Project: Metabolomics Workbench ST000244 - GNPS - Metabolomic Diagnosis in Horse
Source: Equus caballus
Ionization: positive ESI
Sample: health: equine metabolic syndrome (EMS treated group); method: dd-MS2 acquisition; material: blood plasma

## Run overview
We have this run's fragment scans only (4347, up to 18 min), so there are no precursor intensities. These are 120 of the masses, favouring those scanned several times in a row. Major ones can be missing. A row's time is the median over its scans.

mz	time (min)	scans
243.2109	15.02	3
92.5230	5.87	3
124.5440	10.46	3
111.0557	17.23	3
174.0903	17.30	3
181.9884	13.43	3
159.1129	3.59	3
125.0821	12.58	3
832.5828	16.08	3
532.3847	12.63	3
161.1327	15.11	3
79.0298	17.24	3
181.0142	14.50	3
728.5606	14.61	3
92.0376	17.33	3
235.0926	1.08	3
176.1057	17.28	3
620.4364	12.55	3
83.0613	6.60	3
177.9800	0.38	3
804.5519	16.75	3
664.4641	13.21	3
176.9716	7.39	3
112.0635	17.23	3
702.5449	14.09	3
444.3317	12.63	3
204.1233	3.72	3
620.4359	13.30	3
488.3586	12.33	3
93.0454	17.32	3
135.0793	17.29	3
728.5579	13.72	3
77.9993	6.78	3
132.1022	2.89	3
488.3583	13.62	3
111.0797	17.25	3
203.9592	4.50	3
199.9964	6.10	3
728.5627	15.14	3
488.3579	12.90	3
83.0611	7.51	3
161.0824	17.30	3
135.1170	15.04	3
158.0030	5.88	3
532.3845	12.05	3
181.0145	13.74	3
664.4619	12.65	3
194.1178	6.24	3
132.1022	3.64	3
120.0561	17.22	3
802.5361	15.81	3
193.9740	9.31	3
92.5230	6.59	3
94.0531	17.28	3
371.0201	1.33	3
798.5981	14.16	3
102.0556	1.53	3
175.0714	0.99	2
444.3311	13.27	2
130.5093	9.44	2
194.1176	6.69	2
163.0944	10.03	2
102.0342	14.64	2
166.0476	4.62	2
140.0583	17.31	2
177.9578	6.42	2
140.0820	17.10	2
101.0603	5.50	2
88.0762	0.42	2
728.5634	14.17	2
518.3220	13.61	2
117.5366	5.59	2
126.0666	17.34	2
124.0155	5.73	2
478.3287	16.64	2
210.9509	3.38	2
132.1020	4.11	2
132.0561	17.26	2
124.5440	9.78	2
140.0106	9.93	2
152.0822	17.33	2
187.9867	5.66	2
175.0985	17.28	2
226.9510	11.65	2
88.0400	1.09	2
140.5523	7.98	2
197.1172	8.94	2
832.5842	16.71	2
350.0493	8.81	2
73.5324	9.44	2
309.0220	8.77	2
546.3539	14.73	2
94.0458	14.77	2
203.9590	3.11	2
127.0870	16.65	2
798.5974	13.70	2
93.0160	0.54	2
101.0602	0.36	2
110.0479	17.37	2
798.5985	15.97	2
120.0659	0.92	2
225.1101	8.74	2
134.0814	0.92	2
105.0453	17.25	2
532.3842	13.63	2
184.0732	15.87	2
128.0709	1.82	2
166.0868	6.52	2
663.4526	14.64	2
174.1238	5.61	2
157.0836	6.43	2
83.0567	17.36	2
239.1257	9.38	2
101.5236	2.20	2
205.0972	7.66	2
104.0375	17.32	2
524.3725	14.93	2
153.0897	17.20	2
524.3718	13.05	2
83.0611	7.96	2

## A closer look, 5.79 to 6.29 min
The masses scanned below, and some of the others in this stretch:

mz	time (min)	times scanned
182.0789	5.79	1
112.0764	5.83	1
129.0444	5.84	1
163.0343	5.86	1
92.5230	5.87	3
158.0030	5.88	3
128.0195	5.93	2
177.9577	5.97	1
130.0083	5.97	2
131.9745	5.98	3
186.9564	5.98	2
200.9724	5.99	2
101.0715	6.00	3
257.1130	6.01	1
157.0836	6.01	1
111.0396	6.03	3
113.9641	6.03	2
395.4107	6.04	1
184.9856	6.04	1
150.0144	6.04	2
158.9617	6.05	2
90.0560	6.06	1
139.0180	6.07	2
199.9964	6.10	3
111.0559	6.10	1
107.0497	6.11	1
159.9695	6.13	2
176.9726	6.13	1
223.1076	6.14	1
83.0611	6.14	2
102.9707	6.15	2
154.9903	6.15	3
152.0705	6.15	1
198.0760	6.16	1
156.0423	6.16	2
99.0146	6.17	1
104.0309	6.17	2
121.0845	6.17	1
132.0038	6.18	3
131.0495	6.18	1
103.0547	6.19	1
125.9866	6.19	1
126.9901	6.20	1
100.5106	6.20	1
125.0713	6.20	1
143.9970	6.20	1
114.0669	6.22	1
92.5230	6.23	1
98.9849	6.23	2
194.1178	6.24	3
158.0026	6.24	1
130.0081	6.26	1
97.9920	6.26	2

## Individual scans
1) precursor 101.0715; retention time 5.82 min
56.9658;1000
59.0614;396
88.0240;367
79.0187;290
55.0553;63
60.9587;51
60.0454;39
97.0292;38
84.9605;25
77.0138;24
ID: Ion formula probably C4H9N2O+. A better scan would help confirm this. Some main peaks are unassigned, so the spectrum may be mixed.

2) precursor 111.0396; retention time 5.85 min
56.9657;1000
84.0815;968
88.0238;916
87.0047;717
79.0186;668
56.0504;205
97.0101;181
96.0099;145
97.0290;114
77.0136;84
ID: Unknown.

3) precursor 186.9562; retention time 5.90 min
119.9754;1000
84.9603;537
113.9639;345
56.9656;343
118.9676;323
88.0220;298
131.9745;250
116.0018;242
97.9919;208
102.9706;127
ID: Reads as inorganic or metal-containing ion. (p = 0.80)

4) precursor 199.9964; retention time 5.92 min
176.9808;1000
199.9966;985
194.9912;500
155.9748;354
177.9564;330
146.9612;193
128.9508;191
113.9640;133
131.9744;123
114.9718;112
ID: Reads as inorganic or metal-containing ion. (p = 0.80)

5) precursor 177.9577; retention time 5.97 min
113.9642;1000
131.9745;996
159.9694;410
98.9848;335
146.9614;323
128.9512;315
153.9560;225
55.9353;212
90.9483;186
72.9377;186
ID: Reads as inorganic or metal-containing ion. (p = 0.80)

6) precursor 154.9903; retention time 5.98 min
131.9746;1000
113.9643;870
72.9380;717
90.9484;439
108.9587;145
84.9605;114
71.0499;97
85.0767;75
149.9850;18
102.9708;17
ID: Reads as inorganic or metal-containing ion. (p = 0.80)

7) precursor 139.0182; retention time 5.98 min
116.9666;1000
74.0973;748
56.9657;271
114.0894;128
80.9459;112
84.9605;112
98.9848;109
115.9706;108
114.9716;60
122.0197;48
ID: Reads as inorganic or metal-containing ion. (p = 0.80)

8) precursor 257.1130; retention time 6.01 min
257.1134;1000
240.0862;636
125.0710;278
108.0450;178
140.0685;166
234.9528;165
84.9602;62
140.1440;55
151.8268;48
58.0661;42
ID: [M+H]+ of C11H16N2O5; best candidate, uncertain: 1-(beta-Ribofuranosyl)-1,4-dihydronicotinamide, NC(=O)C1=CN(C2OC(CO)C(O)C2O)C=CC1. (p = 0.54).
Structure candidates for C11H16N2O5 [M+H]+, most likely first: 1-(beta-Ribofuranosyl)-1,4-dihydronicotinamide, NC(=O)C1=CN(C2OC(CO)C(O)C2O)C=CC1 (54%) | NC(=O)C1=CN(C2(O)COC(CO)C2O)C=CC1 (3%) | none of these (43%)
Assigned peaks: 257.1134: C11H17N2O5+ precursor | 240.0862: C11H14NO5+ (loss of NH3) | 125.0710: C6H9N2O+ | 108.0450: C6H6NO+ | 58.0661: C3H8N+

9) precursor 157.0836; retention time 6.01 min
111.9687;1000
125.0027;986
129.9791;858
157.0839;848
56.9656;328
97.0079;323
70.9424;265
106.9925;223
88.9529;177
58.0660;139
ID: Ion formula probably C6H14NaO3+. The call may need more than this one scan. Some main peaks are unassigned, so the spectrum may be mixed.

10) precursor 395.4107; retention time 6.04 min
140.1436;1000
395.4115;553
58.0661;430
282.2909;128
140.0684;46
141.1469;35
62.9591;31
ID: Likely HALS: 61260-55-7, CC1(C)CC(NCCCCCCNC2CC(C)(C)NC(C)(C)C2)CC(C)(C)N1 (C24H50N4, [M+H]+). (p = 0.79). Class: Piperidines.
Structure candidates for C24H50N4 [M+H]+, most likely first: HALS: 61260-55-7, CC1(C)CC(NCCCCCCNC2CC(C)(C)NC(C)(C)C2)CC(C)(C)N1 (79%) | CC1NC(C)(C)CC(NCCCCCCNC2CC(C)(C)NC(C)C2C)C1C (3%) | CCCCCC(N)N(C1CC(C)(C)NC(C)(C)C1)C1CC(C)(C)NC(C)(C)C1 (3%) | none of these (15%)
Assigned peaks: 395.4115: C24H51N4+ precursor | 282.2909: C17H36N3+ | 140.1436: C9H18N+ | 58.0661: C3H8N+

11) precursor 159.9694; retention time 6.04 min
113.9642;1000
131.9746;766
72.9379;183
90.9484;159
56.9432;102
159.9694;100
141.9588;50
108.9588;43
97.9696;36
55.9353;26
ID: Reads as inorganic or metal-containing ion. (p = 0.80)

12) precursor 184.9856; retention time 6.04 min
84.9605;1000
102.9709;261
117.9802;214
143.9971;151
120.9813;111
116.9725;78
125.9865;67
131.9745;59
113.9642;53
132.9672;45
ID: Reads as inorganic or metal-containing ion. (p = 0.80)

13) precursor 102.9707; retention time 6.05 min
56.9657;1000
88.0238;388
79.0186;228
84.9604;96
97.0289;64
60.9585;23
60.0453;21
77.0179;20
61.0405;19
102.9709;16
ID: Probably not a sample metabolite as such: calcium adduct ion, CaC2H2NNa+. (p = 0.53)

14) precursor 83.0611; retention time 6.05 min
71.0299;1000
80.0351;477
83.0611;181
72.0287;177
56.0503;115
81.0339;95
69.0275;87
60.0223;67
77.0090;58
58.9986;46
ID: Ion formula probably C4H7N2+. Possibly formed in the source. Some main peaks are unassigned, so the spectrum may be mixed.

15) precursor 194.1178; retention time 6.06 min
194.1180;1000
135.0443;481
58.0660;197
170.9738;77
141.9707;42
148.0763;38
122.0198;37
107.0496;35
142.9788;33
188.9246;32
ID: Ion formula probably C11H16NO2+. The call may need more than this one scan. (p = 0.65).
Assigned peaks: 194.1180: C11H16NO2+ precursor | 148.0763: C9H10NO+ (loss of C2H6O) | 135.0443: C8H7O2+ (loss of C3H9N) | 107.0496: C7H7O+ (loss of C4H9NO) | 58.0660: C3H8N+

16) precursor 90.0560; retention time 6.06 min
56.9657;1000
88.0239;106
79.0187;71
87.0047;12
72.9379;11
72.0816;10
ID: Ion formula probably C3H8NO2+. Some main peaks are unassigned, so the spectrum may be mixed.

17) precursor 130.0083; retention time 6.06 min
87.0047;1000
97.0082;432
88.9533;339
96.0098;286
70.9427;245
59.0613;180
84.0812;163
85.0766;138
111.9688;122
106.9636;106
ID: Not annotated.

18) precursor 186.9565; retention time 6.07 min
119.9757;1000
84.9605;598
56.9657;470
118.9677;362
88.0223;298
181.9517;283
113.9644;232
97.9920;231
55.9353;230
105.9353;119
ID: Reads as inorganic or metal-containing ion. (p = 0.80)

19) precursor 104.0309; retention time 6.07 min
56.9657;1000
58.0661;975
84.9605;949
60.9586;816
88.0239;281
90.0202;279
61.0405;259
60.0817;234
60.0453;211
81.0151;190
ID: No confident match or formula.

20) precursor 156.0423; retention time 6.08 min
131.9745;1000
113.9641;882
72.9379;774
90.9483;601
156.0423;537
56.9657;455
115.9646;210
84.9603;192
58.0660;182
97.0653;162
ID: Neutral losses: H3PO4 to 58.0660. Fragments with one fitting formula: 58.0660 C3H8N+.

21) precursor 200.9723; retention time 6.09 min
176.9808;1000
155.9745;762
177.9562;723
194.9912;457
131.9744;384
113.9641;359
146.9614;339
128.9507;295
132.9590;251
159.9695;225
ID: Reads as inorganic or metal-containing ion. (p = 0.80)

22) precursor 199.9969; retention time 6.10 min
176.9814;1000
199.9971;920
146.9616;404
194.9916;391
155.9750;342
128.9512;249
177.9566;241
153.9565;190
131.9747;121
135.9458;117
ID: Reads as inorganic or metal-containing ion. (p = 0.80)

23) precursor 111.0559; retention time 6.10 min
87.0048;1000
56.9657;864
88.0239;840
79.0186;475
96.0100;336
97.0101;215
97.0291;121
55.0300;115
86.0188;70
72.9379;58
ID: Fragments with one fitting formula: 79.0186 C5H3O+, 55.0300 C2H3N2+.

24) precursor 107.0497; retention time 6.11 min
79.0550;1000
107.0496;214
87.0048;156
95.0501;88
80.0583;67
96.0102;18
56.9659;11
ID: Ion formula probably C7H7O+. Possibly formed in the source. (p = 0.88).
Assigned peaks: 107.0496: C7H7O+ precursor | 79.0550: C6H7+ (loss of CO)

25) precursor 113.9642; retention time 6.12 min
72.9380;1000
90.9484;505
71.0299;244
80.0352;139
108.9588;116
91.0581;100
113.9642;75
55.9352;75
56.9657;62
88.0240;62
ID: Probably not a sample metabolite as such: iron adduct ion, FeC2H4NO+. (p = 0.97)

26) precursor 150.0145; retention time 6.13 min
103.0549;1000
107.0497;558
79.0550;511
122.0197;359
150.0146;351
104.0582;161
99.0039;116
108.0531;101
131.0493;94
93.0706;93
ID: Neutral losses: CO to 122.0197.

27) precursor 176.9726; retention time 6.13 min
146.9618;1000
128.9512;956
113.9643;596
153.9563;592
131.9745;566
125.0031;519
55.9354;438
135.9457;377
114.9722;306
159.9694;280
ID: Reads as inorganic or metal-containing ion. (p = 0.80)

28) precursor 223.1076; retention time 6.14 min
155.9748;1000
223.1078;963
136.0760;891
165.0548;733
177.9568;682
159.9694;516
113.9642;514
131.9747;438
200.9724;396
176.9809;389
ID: C11H15N2O3+; most likely C11H14N2O3 as [M+H]+. No structure assigned. Some main peaks are unassigned, so the spectrum may be mixed.

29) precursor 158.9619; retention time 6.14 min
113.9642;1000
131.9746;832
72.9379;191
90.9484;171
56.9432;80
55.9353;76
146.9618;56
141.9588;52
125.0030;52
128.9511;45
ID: Reads as salt cluster ion. (p = 0.80)

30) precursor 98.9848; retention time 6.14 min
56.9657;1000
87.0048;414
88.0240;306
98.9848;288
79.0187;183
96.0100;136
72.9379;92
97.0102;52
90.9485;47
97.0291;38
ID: Ion formula probably C2H4KO2+. The call may need more than this one scan. Some main peaks are unassigned, so the spectrum may be mixed.

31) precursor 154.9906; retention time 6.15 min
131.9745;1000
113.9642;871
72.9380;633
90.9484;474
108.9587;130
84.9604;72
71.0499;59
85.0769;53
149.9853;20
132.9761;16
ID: Reads as inorganic or metal-containing ion. (p = 0.80)

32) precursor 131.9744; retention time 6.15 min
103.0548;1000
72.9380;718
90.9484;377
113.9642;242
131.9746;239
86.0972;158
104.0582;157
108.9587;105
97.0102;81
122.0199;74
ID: Probably not a sample metabolite as such: iron adduct ion, FeC2H6NO2+. A better scan would help confirm this. (p = 0.95)

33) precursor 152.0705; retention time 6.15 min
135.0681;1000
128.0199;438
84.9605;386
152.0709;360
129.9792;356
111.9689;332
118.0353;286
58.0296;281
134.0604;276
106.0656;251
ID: Ion formula C8H10NO2+; adduct and structure open. Possibly formed in the source. Some main peaks are unassigned, so the spectrum may be mixed.

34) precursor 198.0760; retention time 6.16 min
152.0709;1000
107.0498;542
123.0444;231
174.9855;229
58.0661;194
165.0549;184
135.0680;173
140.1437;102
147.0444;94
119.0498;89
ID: C9H12NO4+; most likely C9H11NO4 as [M+H]+. No structure assigned. (p = 0.97). Class: Carboxylic acids and derivatives.
Structure candidates for C9H11NO4 [M+H]+, most likely first: N-Hydroxytyrosine, O=C(O)C(Cc1ccc(O)cc1)NO (48%) | 2-(hydroxyamino)-3-(2-hydroxyphenyl)propanoic acid, O=C(O)C(Cc1ccccc1O)NO (4%) | none of these (48%)
Assigned peaks: 152.0709: C8H10NO2+ (loss of CH2O2) | 135.0680: C8H9NO+• | 123.0444: C7H7O2+ (loss of C2H5NO2) | 119.0498: C8H7O+ (loss of CH5NO3) | 107.0498: C7H7O+ (loss of C2H5NO3) | 58.0661: C3H8N+

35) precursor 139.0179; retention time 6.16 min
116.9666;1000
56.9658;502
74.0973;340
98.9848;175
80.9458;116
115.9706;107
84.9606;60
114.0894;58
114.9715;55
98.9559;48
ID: Reads as inorganic or metal-containing ion. (p = 0.80)

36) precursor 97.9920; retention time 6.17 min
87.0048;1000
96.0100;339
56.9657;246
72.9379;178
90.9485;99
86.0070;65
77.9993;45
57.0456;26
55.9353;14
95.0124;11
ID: Reads as inorganic or metal-containing ion. A better scan would help confirm this. (p = 0.65)

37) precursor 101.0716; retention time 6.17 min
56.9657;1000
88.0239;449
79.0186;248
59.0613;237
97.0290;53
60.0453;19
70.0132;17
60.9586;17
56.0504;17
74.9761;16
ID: Ion formula probably C4H9N2O+. The call may need more than this one scan. Some main peaks are unassigned, so the spectrum may be mixed.

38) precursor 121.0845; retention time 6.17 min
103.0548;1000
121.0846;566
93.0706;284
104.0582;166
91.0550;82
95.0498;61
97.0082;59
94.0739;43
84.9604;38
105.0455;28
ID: Not annotated.

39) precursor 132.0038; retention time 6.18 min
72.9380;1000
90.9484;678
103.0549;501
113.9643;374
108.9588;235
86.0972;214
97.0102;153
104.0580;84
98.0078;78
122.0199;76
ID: No annotation.

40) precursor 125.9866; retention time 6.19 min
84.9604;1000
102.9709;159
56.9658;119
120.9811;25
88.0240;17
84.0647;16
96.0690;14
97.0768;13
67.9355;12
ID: Probably not a sample metabolite as such: calcium adduct ion, CaC3H4NO2+. (p = 0.65)

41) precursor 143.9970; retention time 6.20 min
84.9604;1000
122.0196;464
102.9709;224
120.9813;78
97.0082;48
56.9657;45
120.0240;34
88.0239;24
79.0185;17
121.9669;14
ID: Reads as inorganic or metal-containing ion. A better scan would help confirm this. (p = 0.78)

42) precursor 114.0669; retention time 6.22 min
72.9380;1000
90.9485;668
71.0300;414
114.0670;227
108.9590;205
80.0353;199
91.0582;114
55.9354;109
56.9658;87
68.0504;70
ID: Ion formula probably C4H8N3O+. The call may need more than this one scan. Some main peaks are unassigned, so the spectrum may be mixed.

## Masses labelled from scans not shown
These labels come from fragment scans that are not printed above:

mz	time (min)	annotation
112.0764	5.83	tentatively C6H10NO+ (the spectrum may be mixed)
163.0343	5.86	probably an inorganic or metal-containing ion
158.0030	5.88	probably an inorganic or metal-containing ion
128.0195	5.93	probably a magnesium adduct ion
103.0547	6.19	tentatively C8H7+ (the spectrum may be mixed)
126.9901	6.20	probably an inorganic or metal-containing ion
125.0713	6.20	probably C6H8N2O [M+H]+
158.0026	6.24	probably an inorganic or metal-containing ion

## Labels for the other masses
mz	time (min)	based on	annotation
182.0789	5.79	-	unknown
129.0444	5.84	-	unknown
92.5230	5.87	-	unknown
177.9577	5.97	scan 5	probably an inorganic or metal-containing ion
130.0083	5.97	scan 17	unknown
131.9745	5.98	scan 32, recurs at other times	probably an iron adduct ion (perhaps background, or a peak's tail)
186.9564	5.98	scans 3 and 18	probably an inorganic or metal-containing ion
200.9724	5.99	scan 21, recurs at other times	probably an inorganic or metal-containing ion (perhaps background, or a peak's tail)
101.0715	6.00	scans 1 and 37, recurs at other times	tentatively C4H9N2O+ (the spectrum may be mixed) (perhaps background, or a peak's tail)
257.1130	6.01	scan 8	tentatively 1-(beta-Ribofuranosyl)-1,4-dihydronicotinamide, C11H16N2O5 [M+H]+
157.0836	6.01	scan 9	tentatively C6H14NaO3+ (the spectrum may be mixed)
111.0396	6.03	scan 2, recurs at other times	unknown (perhaps background, or a peak's tail)
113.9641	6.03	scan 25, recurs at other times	probably an iron adduct ion (perhaps background, or a peak's tail)
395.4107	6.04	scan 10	likely HALS: 61260-55-7, C24H50N4 [M+H]+, usually a lab contaminant
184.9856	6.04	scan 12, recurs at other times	probably an inorganic or metal-containing ion (perhaps background, or a peak's tail)
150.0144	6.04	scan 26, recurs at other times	unknown (perhaps background, or a peak's tail)
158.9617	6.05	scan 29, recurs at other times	probably a salt cluster ion (perhaps background, or a peak's tail)
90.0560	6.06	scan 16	tentatively C3H8NO2+ (the spectrum may be mixed)
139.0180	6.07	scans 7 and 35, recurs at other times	probably an inorganic or metal-containing ion (perhaps background, or a peak's tail)
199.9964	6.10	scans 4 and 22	probably an inorganic or metal-containing ion
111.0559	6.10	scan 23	unknown
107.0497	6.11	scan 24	tentatively C7H7O+
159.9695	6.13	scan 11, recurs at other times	probably an inorganic or metal-containing ion (perhaps background, or a peak's tail)
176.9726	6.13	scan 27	probably an inorganic or metal-containing ion
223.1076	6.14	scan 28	probably C11H14N2O3 [M+H]+ (the spectrum may be mixed)
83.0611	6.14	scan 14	tentatively C4H7N2+ (the spectrum may be mixed)
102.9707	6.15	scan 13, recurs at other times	probably a calcium adduct ion (perhaps background, or a peak's tail)
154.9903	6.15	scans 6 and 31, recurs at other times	probably an inorganic or metal-containing ion (perhaps background, or a peak's tail)
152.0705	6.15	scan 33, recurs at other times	probably C8H10NO2+ (the spectrum may be mixed) (perhaps background, or a peak's tail)
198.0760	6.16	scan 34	probably C9H11NO4 [M+H]+
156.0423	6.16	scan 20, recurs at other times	unknown (perhaps background, or a peak's tail)
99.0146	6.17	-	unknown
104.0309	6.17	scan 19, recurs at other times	unknown (perhaps background, or a peak's tail)
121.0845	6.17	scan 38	unknown
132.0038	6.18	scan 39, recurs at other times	unknown (perhaps background, or a peak's tail)
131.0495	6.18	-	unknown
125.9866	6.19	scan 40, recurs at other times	probably a calcium adduct ion (perhaps background, or a peak's tail)
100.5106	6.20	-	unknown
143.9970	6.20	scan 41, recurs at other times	probably an inorganic or metal-containing ion (perhaps background, or a peak's tail)
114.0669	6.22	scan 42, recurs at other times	tentatively C4H8N3O+ (the spectrum may be mixed) (perhaps background, or a peak's tail)
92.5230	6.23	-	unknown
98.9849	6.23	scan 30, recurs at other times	tentatively C2H4KO2+ (the spectrum may be mixed) (perhaps background, or a peak's tail)
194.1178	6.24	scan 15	tentatively C11H16NO2+
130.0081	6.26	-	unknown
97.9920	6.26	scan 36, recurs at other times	probably an inorganic or metal-containing ion (perhaps background, or a peak's tail)